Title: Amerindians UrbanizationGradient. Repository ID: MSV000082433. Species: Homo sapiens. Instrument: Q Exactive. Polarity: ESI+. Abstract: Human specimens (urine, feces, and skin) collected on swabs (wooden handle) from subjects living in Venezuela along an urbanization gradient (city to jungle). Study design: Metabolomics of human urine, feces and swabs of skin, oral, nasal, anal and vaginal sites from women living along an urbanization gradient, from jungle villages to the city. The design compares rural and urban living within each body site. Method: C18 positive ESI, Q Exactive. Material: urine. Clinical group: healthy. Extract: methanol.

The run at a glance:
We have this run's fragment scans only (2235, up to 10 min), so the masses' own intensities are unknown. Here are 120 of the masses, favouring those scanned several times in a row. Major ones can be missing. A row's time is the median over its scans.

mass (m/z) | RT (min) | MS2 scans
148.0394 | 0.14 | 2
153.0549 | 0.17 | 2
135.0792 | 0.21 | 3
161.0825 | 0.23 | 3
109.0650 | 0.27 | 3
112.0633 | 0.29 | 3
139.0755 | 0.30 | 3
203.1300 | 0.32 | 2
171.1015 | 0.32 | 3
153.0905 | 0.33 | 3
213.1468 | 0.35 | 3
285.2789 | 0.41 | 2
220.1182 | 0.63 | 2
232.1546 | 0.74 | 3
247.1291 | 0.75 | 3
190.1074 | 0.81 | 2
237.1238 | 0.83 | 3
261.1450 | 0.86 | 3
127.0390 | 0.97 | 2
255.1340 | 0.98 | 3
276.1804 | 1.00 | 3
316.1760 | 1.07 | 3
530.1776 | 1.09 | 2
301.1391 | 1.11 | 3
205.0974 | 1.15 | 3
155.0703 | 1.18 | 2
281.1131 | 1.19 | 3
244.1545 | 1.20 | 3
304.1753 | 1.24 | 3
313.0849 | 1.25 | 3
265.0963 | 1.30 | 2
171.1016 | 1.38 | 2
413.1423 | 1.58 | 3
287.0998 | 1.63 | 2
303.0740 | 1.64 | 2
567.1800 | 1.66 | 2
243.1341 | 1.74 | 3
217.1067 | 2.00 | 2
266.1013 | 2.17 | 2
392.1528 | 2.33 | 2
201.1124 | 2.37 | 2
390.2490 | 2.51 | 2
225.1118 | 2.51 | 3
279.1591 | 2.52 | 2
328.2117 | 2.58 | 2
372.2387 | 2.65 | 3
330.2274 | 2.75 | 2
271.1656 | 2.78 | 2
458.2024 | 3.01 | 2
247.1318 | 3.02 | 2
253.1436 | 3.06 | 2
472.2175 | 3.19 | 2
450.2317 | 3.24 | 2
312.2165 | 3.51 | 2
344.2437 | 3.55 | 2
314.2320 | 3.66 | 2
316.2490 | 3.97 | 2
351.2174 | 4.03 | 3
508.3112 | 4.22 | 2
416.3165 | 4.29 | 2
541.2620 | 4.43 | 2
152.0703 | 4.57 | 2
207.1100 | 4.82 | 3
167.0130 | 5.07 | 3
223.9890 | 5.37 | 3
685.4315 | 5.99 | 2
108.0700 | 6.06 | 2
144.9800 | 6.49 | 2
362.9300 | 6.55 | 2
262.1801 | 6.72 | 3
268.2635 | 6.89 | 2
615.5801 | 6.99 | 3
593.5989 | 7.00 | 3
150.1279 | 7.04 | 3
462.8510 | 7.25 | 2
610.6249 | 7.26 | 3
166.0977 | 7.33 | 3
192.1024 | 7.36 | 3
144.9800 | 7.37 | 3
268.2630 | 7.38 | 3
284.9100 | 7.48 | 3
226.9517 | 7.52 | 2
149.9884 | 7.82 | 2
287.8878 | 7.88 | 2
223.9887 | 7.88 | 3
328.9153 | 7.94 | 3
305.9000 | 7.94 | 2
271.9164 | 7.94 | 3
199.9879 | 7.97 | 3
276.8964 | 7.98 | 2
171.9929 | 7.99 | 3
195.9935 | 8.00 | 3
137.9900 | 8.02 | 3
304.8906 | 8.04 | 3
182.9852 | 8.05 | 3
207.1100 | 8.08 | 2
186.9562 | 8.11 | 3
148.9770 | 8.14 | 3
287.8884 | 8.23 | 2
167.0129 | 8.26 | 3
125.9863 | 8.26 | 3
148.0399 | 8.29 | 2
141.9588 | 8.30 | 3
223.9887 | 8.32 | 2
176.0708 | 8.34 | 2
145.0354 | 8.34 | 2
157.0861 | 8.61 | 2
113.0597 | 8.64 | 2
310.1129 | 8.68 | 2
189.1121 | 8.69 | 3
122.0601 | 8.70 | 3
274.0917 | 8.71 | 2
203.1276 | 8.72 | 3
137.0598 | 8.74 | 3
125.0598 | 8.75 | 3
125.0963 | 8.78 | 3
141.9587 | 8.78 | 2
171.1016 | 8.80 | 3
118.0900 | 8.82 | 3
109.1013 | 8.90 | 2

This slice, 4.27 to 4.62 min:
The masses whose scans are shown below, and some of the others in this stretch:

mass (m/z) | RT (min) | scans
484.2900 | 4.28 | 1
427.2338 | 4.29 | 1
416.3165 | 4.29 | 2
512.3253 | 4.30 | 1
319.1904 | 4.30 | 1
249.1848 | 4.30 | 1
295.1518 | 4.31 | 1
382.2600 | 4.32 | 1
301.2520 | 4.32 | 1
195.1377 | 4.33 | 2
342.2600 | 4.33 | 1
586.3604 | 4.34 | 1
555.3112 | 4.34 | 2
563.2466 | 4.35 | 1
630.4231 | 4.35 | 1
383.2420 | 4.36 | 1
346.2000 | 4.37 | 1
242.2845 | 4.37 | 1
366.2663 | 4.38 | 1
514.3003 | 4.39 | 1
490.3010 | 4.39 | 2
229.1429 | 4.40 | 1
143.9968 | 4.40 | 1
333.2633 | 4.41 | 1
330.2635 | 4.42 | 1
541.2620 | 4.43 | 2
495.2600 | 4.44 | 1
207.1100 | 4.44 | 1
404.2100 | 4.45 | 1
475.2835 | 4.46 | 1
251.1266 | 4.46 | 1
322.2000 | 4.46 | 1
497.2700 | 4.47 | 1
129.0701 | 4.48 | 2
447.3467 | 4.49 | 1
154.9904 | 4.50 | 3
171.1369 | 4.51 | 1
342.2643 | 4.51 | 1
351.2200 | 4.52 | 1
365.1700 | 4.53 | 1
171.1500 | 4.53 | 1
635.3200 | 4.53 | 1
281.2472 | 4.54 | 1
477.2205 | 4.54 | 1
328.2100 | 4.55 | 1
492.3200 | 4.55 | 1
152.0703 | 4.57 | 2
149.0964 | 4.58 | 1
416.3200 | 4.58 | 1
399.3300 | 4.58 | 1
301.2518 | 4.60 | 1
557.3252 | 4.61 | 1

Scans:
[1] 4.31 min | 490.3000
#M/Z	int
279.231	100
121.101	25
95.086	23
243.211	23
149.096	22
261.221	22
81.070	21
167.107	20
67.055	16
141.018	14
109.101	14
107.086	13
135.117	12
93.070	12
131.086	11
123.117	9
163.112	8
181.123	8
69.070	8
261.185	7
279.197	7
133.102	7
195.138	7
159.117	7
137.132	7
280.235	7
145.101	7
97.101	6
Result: Ion C24H44NO9+, likely [M+NH4]+ of C24H40O9; structure open. Confidence 0.98. Likely class: Fatty Acyls.
Fragment ions:
- 279.231: C18H31O2+
- 279.197: C17H27O3+
- 261.221: C18H29O+
- 261.185: C17H25O2+
- 243.211: C18H27+
- 195.138: C12H19O2+
- 181.123: C11H17O2+
- 167.107: C10H15O2+
- 163.112: C11H15O+
- 159.117: C12H15+
- 149.096: C10H13O+
- 145.101: C11H13+
- 141.018: C6H5O4+
- 137.132: C10H17+
- 135.117: C10H15+
- 133.102: C10H13+
- 131.086: C10H11+
- 123.117: C9H15+
- 121.101: C9H13+
- 109.101: C8H13+
- 107.086: C8H11+
- 97.101: C7H13+
- 95.086: C7H11+
- 93.070: C7H9+
- 81.070: C6H9+
- 69.070: C5H9+
- 67.055: C5H7+

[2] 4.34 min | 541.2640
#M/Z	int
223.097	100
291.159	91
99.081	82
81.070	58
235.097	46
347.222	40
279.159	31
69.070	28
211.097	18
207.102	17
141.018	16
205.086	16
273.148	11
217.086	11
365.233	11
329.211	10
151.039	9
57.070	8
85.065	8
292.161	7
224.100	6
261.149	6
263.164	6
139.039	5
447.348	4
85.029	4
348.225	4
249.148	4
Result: Tentative composition C27H41O11+. Confidence 0.74.
Fragment ions:
- 365.233: C21H33O5+
- 347.222: C21H31O4+
- 329.211: C21H29O3+
- 291.159: C17H23O4+
- 279.159: C16H23O4+
- 273.148: C17H21O3+
- 263.164: C16H23O3+
- 261.149: C16H21O3+
- 235.097: C13H15O4+
- 223.097: C12H15O4+
- 217.086: C13H13O3+
- 211.097: C11H15O4+
- 207.102: C12H15O3+
- 205.086: C12H13O3+
- 151.039: C8H7O3+
- 141.018: C6H5O4+
- 139.039: C7H7O3+
- 99.081: C6H11O+
- 85.065: C5H9O+
- 85.029: C4H5O2+
- 81.070: C6H9+
- 69.070: C5H9+
- 57.070: C4H9+

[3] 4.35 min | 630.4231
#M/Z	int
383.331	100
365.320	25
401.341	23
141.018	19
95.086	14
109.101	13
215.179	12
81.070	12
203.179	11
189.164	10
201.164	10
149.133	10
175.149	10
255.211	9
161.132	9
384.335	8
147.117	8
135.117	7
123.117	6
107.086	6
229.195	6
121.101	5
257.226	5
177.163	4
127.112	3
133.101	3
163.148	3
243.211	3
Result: Ion C33H60NO10+, likely [M+NH4]+ of C33H56O10; structure open.

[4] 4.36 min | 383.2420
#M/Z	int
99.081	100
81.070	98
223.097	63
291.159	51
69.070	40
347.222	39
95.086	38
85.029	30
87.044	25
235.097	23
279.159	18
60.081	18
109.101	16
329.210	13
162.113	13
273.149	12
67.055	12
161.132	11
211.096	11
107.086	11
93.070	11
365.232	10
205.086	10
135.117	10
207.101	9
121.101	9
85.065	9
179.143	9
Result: Tentative composition C21H35O6+. This ion alone may not settle the call. Confidence 0.63.
Fragment ions:
- 365.232: C21H33O5+
- 347.222: C21H31O4+
- 329.210: C21H29O3+
- 279.159: C16H23O4+
- 223.097: C12H15O4+
- 211.096: C11H15O4+
- 207.101: C12H15O3+
- 205.086: C12H13O3+
- 179.143: C12H19O+
- 161.132: C12H17+
- 135.117: C10H15+
- 121.101: C9H13+
- 109.101: C8H13+
- 107.086: C8H11+
- 99.081: C6H11O+
- 95.086: C7H11+
- 93.070: C7H9+
- 87.044: C4H7O2+
- 85.065: C5H9O+
- 85.029: C4H5O2+
- 81.070: C6H9+
- 69.070: C5H9+
- 67.055: C5H7+

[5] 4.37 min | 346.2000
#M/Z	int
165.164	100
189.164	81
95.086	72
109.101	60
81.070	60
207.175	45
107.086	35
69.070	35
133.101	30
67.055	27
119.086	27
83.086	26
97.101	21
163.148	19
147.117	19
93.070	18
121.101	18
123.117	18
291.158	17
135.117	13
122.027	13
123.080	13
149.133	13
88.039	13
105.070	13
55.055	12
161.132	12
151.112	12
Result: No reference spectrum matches. Candidate ion formulas, none certain: C20H28NO4+ 0.65. Under C20H28NO4+: fragment formulas: 291.158 C17H23O4+, 207.175 C14H23O+, 189.164 C14H21+, 165.164 C12H21+, 163.148 C12H19+, 161.132 C12H17+, 151.112 C10H15O+, 149.133 C11H17+, 147.117 C11H15+, 135.117 C10H15+, 133.101 C10H13+, 123.117 C9H15+, 123.080 C8H11O+, 121.101 C9H13+, 119.086 C9H11+, 109.101 C8H13+, 107.086 C8H11+, 105.070 C8H9+, 97.101 C7H13+, 95.086 C7H11+, 93.070 C7H9+, 88.039 C3H6NO2+, 83.086 C6H11+, 81.070 C6H9+, 69.070 C5H9+, 67.055 C5H7+, 55.055 C4H7+.

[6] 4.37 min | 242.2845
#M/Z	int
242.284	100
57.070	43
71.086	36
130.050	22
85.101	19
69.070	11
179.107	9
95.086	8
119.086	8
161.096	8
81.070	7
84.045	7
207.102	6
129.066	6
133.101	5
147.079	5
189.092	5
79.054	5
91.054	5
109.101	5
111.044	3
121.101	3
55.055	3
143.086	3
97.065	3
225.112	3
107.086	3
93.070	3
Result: Ion formula C16H36N+; adduct and structure open. A better scan would help confirm this.

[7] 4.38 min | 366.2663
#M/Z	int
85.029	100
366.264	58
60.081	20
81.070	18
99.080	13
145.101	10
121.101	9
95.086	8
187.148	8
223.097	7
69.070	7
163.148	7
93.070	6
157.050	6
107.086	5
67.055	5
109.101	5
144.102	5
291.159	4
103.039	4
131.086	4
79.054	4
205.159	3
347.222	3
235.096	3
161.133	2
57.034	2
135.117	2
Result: Probably CAR 14:3, C21H35NO4, as [M+H]+. Confidence 0.77.
Fragment ions:
- 366.264: precursor
- 223.097: C12H15O4+
- 187.148: C14H19+
- 163.148: C12H19+
- 157.050: C7H9O4+
- 145.101: C11H13+
- 144.102: C7H14NO2+
- 121.101: C9H13+
- 109.101: C8H13+
- 107.086: C8H11+
- 99.080: C6H11O+
- 95.086: C7H11+
- 93.070: C7H9+
- 85.029: C4H5O2+
- 81.070: C6H9+
- 69.070: C5H9+
- 67.055: C5H7+
- 60.081: C3H10N+

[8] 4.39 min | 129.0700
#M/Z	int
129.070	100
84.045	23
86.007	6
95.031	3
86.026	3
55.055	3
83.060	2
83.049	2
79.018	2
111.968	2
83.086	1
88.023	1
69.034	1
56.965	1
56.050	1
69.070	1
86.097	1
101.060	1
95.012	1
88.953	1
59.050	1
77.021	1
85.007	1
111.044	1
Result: Tentative composition C10H9+.

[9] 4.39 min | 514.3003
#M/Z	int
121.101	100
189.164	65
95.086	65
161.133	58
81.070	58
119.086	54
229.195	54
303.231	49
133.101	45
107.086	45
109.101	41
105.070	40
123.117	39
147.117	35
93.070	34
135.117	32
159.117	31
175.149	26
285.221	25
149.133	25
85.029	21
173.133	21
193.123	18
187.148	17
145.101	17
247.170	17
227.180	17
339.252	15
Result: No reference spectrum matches. Candidate ion formulas, none certain: C26H44NO9+ 0.69. Under C26H44NO9+: assigned product ions: 303.231 C20H31O2+, 285.221 C20H29O+, 247.170 C16H23O2+, 229.195 C17H25+, 227.180 C17H23+, 193.123 C12H17O2+, 189.164 C14H21+, 187.148 C14H19+, 175.149 C13H19+, 173.133 C13H17+, 161.133 C12H17+, 159.117 C12H15+, 149.133 C11H17+, 147.117 C11H15+, 145.101 C11H13+, 135.117 C10H15+, 133.101 C10H13+, 123.117 C9H15+, 121.101 C9H13+, 119.086 C9H11+, 109.101 C8H13+, 107.086 C8H11+, 105.070 C8H9+, 95.086 C7H11+, 93.070 C7H9+, 85.029 C4H5O2+, 81.070 C6H9+.

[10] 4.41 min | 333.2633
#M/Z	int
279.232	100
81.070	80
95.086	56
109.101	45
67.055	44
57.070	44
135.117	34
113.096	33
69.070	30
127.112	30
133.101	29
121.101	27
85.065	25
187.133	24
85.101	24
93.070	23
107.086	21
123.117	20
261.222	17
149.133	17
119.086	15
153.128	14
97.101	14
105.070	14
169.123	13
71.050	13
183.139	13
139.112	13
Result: Ion C18H37O5+, likely [M+H]+ of C18H36O5; structure open. Confidence 0.97. Likely class: Fatty Acyls.
Fragment ions:
- 279.232: C18H31O2+
- 261.222: C18H29O+
- 187.133: C10H19O3+
- 183.139: C11H19O2+
- 169.123: C10H17O2+
- 153.128: C10H17O+
- 149.133: C11H17+
- 139.112: C9H15O+
- 135.117: C10H15+
- 133.101: C10H13+
- 127.112: C8H15O+
- 123.117: C9H15+
- 121.101: C9H13+
- 119.086: C9H11+
- 113.096: C7H13O+
- 109.101: C8H13+
- 107.086: C8H11+
- 105.070: C8H9+
- 97.101: C7H13+
- 95.086: C7H11+
- 93.070: C7H9+
- 85.101: C6H13+
- 85.065: C5H9O+
- 81.070: C6H9+
- 71.050: C4H7O+
- 69.070: C5H9+
- 67.055: C5H7+
- 57.070: C4H9+
Possible structures for C18H36O5 [M+H]+ (probability):
- 9,11,12-trihydroxyoctadecanoic acid, CCCCCCC(O)C(O)CC(O)CCCCCCCC(=O)O 9%
- 10,11,12-trihydroxyoctadecanoic acid, CCCCCCC(O)C(O)C(O)CCCCCCCCC(=O)O 6%
- 9,10,12-trihydroxyoctadecanoic acid, CCCCCCC(O)CC(O)C(O)CCCCCCCC(=O)O 5%
- none of these 80%

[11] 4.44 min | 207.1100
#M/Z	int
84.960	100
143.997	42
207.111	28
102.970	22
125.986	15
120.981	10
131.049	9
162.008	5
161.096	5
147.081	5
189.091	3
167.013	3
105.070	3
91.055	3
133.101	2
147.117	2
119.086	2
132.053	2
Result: Tentative composition C9H16N2NaO2+. This ion alone may not settle the call. Some main peaks are unassigned, so the spectrum may be mixed.

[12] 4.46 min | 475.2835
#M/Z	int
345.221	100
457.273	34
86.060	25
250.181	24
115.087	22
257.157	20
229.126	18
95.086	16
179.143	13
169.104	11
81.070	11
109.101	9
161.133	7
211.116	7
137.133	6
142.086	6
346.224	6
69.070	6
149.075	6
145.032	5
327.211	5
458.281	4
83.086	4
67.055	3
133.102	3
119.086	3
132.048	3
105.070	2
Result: Ion C23H43N2O6S+, likely [M+H]+ of C23H42N2O6S; structure open. Confidence 0.84.
Fragment ions:
- 457.273: C23H41N2O5S+
- 345.221: C17H33N2O3S+
- 327.211: C17H31N2O2S+
- 257.157: C14H25O2S+
- 250.181: C15H24NO2+
- 229.126: C12H21O2S+
- 211.116: C12H19OS+
- 179.143: C12H19O+
- 169.104: C10H17S+
- 161.133: C12H17+
- 149.075: C5H13N2OS+
- 145.032: C6H9O2S+
- 142.086: C7H12NO2+
- 137.133: C10H17+
- 115.087: C5H11N2O+
- 109.101: C8H13+
- 95.086: C7H11+
- 86.060: C4H8NO+
- 83.086: C6H11+
- 81.070: C6H9+
- 69.070: C5H9+

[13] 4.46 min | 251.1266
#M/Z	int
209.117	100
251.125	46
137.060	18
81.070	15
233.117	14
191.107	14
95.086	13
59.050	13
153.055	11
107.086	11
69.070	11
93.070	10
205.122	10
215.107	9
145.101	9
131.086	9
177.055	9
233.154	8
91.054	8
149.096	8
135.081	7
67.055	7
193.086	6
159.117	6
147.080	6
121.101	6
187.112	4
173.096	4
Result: Reads as magnesium adduct ion (MgC14H17N3+). Confidence 0.52.

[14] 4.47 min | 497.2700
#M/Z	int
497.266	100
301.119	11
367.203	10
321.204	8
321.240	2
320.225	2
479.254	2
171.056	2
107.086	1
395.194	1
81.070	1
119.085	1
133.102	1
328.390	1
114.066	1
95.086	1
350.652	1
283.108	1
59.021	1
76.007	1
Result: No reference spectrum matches. No formula scored well. Neutral losses: C6H8O6 to 321.240. By mass alone: 133.102 C10H13+, 119.085 C9H11+, 114.066 C4H8N3O+, 107.086 C8H11+, 95.086 C7H11+, 81.070 C6H9+.

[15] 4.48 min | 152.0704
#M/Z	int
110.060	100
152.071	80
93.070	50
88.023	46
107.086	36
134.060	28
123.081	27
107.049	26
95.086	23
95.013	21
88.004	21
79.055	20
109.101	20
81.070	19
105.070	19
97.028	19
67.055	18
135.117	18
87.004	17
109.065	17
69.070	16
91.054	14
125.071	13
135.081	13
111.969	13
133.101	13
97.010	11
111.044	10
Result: Ion C8H10NO2+, likely [M+H]+ of C8H9NO2; structure open. Confidence 0.81.
Fragment ions:
- 152.071: precursor
- 134.060: C8H8NO+
- 111.044: C6H7O2+
- 110.060: C6H8NO+
- 109.065: C7H9O+
- 107.049: C7H7O+
- 97.028: C5H5O2+
- 95.013: C5H3O2+
- 93.070: C7H9+
- 91.054: C7H7+
- 81.070: C6H9+
- 79.055: C6H7+
- 69.070: C5H9+
- 67.055: C5H7+
Possible structures for C8H9NO2 [M+H]+ (probability):
- Acetaminophen, CC(=O)Nc1ccc(O)cc1 17%
- 3-Acetamidophenol, CC(=O)Nc1cccc(O)c1 9%
- N-(6-oxocyclohexa-1,4-dien-1-yl)acetamide, CC(=O)NC1=CCC=CC1=O 4%
- none of these 70%

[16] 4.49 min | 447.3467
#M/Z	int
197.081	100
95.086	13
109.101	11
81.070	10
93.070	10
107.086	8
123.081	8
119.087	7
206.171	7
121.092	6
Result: Tentatively CCCCCCCCC=CCCCCCCCCCC1=C(C)C(=O)C(OC)=C(OC)C1=O or a related isomer (C28H46O4, [M+H]+). Confidence 0.54. Likely class: Prenol lipids.
Fragment ions:
- 197.081: C10H13O4+
- 123.081: C8H11O+
- 109.101: C8H13+
- 107.086: C8H11+
- 95.086: C7H11+
- 93.070: C7H9+
- 81.070: C6H9+

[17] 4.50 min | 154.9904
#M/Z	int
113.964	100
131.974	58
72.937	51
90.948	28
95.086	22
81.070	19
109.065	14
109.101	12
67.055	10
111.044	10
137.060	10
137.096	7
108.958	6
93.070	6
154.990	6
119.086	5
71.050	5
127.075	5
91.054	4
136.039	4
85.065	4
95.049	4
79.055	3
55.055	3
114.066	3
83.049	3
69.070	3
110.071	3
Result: Reads as inorganic or metal-containing ion. Confidence 0.80.

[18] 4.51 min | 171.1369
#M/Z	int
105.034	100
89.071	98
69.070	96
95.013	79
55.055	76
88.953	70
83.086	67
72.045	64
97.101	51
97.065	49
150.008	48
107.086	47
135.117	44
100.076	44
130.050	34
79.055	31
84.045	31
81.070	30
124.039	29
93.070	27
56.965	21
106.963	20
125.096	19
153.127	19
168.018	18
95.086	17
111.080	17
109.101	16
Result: Ion formula C10H19O2+; adduct and structure open.

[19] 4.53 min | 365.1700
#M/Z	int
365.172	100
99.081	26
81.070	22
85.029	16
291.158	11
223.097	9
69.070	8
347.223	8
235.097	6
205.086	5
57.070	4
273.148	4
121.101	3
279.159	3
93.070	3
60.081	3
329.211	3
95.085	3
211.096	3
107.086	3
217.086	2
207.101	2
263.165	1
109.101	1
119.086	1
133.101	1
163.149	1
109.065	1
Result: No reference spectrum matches. Candidate ion formulas, none certain: C18H25N2O6+ 0.10. By mass alone: 121.101 C9H13+, 109.101 C8H13+, 107.086 C8H11+, 95.085 C7H11+, 93.070 C7H9+, 85.029 C4H5O2+, 81.070 C6H9+, 69.070 C5H9+, 60.081 C3H10N+, 57.070 C4H9+. Possible markers: 85.029 (the acylcarnitine marker).

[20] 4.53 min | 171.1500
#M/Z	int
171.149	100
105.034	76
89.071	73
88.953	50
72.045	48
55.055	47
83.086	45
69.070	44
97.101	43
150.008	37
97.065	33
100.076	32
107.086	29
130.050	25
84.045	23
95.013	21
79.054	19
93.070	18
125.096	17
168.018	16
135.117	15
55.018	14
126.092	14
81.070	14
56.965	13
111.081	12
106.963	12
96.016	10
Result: Ion C9H19N2O+, likely [M+H]+ of C9H18N2O; structure open. A better scan would help confirm this. Confidence 0.81.
Fragment ions:
- 171.149: precursor
- 126.092: C7H12NO+
- 125.096: C8H13O+
- 111.081: C7H11O+
- 107.086: C8H11+
- 100.076: C5H10NO+
- 97.101: C7H13+
- 97.065: C6H9O+
- 93.070: C7H9+
- 89.071: C3H9N2O+
- 84.045: C4H6NO+
- 83.086: C6H11+
- 81.070: C6H9+
- 79.054: C6H7+
- 72.045: C3H6NO+
- 69.070: C5H9+
- 55.055: C4H7+
- 55.018: C3H3O+

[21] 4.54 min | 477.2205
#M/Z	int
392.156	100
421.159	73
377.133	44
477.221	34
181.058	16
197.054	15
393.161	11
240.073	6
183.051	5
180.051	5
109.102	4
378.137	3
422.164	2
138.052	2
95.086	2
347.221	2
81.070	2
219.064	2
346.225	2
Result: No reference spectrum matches. Candidate ion formulas, none certain: C22H34N2NaO8+ 0.16. Neutral losses: C4H8 to 421.159.

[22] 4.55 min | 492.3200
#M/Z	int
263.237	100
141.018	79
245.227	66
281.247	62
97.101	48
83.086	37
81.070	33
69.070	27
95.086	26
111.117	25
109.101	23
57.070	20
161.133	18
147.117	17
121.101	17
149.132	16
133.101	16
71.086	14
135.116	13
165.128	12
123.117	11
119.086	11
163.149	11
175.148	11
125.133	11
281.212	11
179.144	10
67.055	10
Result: Ion C24H46NO9+, likely [M+NH4]+ of C24H42O9; structure open. A better scan would help confirm this. Confidence 0.85.
Fragment ions:
- 281.247: C18H33O2+
- 281.212: C17H29O3+
- 263.237: C18H31O+
- 245.227: C18H29+
- 179.144: C12H19O+
- 175.148: C13H19+
- 165.128: C11H17O+
- 163.149: C12H19+
- 161.133: C12H17+
- 149.132: C11H17+
- 147.117: C11H15+
- 141.018: C6H5O4+
- 135.116: C10H15+
- 133.101: C10H13+
- 125.133: C9H17+
- 123.117: C9H15+
- 121.101: C9H13+
- 119.086: C9H11+
- 111.117: C8H15+
- 109.101: C8H13+
- 97.101: C7H13+
- 95.086: C7H11+
- 83.086: C6H11+
- 81.070: C6H9+
- 71.086: C5H11+
- 69.070: C5H9+
- 67.055: C5H7+
- 57.070: C4H9+
Possible structures for C24H42O9 [M+NH4]+ (probability):
- CCCCCCC(CC=CCCCCCCCC(=O)O)OC1OC(C(=O)O)C(O)C(O)C1O (in silico) 7%
- CCCCCCCCC=CC(CCCCCCC(=O)O)OC1OC(C(=O)O)C(O)C(O)C1O (in silico) 3%
- none of these 90%

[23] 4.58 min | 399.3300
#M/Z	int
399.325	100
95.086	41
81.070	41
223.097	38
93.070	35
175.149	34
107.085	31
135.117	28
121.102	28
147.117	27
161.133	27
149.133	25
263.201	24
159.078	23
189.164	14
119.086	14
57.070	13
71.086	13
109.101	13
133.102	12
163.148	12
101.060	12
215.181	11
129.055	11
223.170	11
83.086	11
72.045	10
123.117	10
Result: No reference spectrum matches. No formula scored well. By mass alone: 163.148 C12H19+, 161.133 C12H17+, 149.133 C11H17+, 147.117 C11H15+, 135.117 C10H15+, 133.102 C10H13+, 129.055 C6H9O3+, 123.117 C9H15+, 121.102 C9H13+, 119.086 C9H11+, 109.101 C8H13+, 107.085 C8H11+, 101.060 C5H9O2+, 95.086 C7H11+, 93.070 C7H9+, 83.086 C6H11+, 81.070 C6H9+, 72.045 C3H6NO+, 71.086 C5H11+, 57.070 C4H9+.

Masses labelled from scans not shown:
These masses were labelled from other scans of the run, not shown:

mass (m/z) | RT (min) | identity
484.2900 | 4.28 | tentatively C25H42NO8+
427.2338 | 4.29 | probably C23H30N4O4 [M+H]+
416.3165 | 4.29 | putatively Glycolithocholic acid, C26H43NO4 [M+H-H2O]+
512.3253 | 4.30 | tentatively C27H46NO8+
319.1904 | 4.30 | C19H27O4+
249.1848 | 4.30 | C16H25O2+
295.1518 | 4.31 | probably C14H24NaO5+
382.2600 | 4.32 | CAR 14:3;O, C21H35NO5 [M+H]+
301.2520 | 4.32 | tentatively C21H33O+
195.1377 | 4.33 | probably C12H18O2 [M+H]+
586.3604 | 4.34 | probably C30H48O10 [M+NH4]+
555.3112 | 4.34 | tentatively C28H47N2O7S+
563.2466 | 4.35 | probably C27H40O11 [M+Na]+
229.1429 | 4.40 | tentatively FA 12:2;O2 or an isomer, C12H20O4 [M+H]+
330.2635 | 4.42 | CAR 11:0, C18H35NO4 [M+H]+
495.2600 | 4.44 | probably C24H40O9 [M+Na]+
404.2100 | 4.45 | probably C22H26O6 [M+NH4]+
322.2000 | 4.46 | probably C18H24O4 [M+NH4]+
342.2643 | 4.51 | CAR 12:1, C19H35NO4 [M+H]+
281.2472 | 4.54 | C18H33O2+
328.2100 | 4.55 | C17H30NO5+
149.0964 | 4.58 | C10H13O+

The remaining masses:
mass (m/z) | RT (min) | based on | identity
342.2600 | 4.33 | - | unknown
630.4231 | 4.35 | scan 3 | probably C33H56O10 [M+NH4]+
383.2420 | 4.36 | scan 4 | tentatively C21H35O6+
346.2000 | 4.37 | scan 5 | unknown
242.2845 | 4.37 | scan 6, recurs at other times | probably C16H36N+ (perhaps background, or a peak's tail)
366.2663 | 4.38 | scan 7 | likely CAR 14:3, C21H35NO4 [M+H]+
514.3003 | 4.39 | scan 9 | unknown
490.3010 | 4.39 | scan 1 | probably C24H40O9 [M+NH4]+
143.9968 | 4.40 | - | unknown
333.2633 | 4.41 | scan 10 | probably C18H36O5 [M+H]+
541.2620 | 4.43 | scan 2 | tentatively C27H41O11+
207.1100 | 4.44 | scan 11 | tentatively C9H16N2NaO2+ (the spectrum may be mixed)
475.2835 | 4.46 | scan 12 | probably C23H42N2O6S [M+H]+
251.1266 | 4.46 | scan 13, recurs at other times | probably a magnesium adduct ion (perhaps background, or a peak's tail)
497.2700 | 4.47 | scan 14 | unknown
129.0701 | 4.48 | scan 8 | tentatively C10H9+
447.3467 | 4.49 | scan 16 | tentatively CCCCCCCCC=CCCCCCCCCCC1=C(C)C(=O)C(OC)=C(OC)C1=O or an isomer, C28H46O4 [M+H]+
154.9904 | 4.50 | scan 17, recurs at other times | probably an inorganic or metal-containing ion (perhaps background, or a peak's tail)
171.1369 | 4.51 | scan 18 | probably C10H19O2+
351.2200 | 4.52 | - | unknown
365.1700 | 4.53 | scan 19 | unknown
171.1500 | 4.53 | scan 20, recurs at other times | probably C9H18N2O [M+H]+ (perhaps background, or a peak's tail)
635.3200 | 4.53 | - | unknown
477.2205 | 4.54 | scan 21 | unknown
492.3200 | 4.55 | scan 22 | probably C24H42O9 [M+NH4]+
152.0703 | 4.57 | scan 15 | probably C8H9NO2 [M+H]+
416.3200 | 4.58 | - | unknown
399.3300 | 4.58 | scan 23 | unknown
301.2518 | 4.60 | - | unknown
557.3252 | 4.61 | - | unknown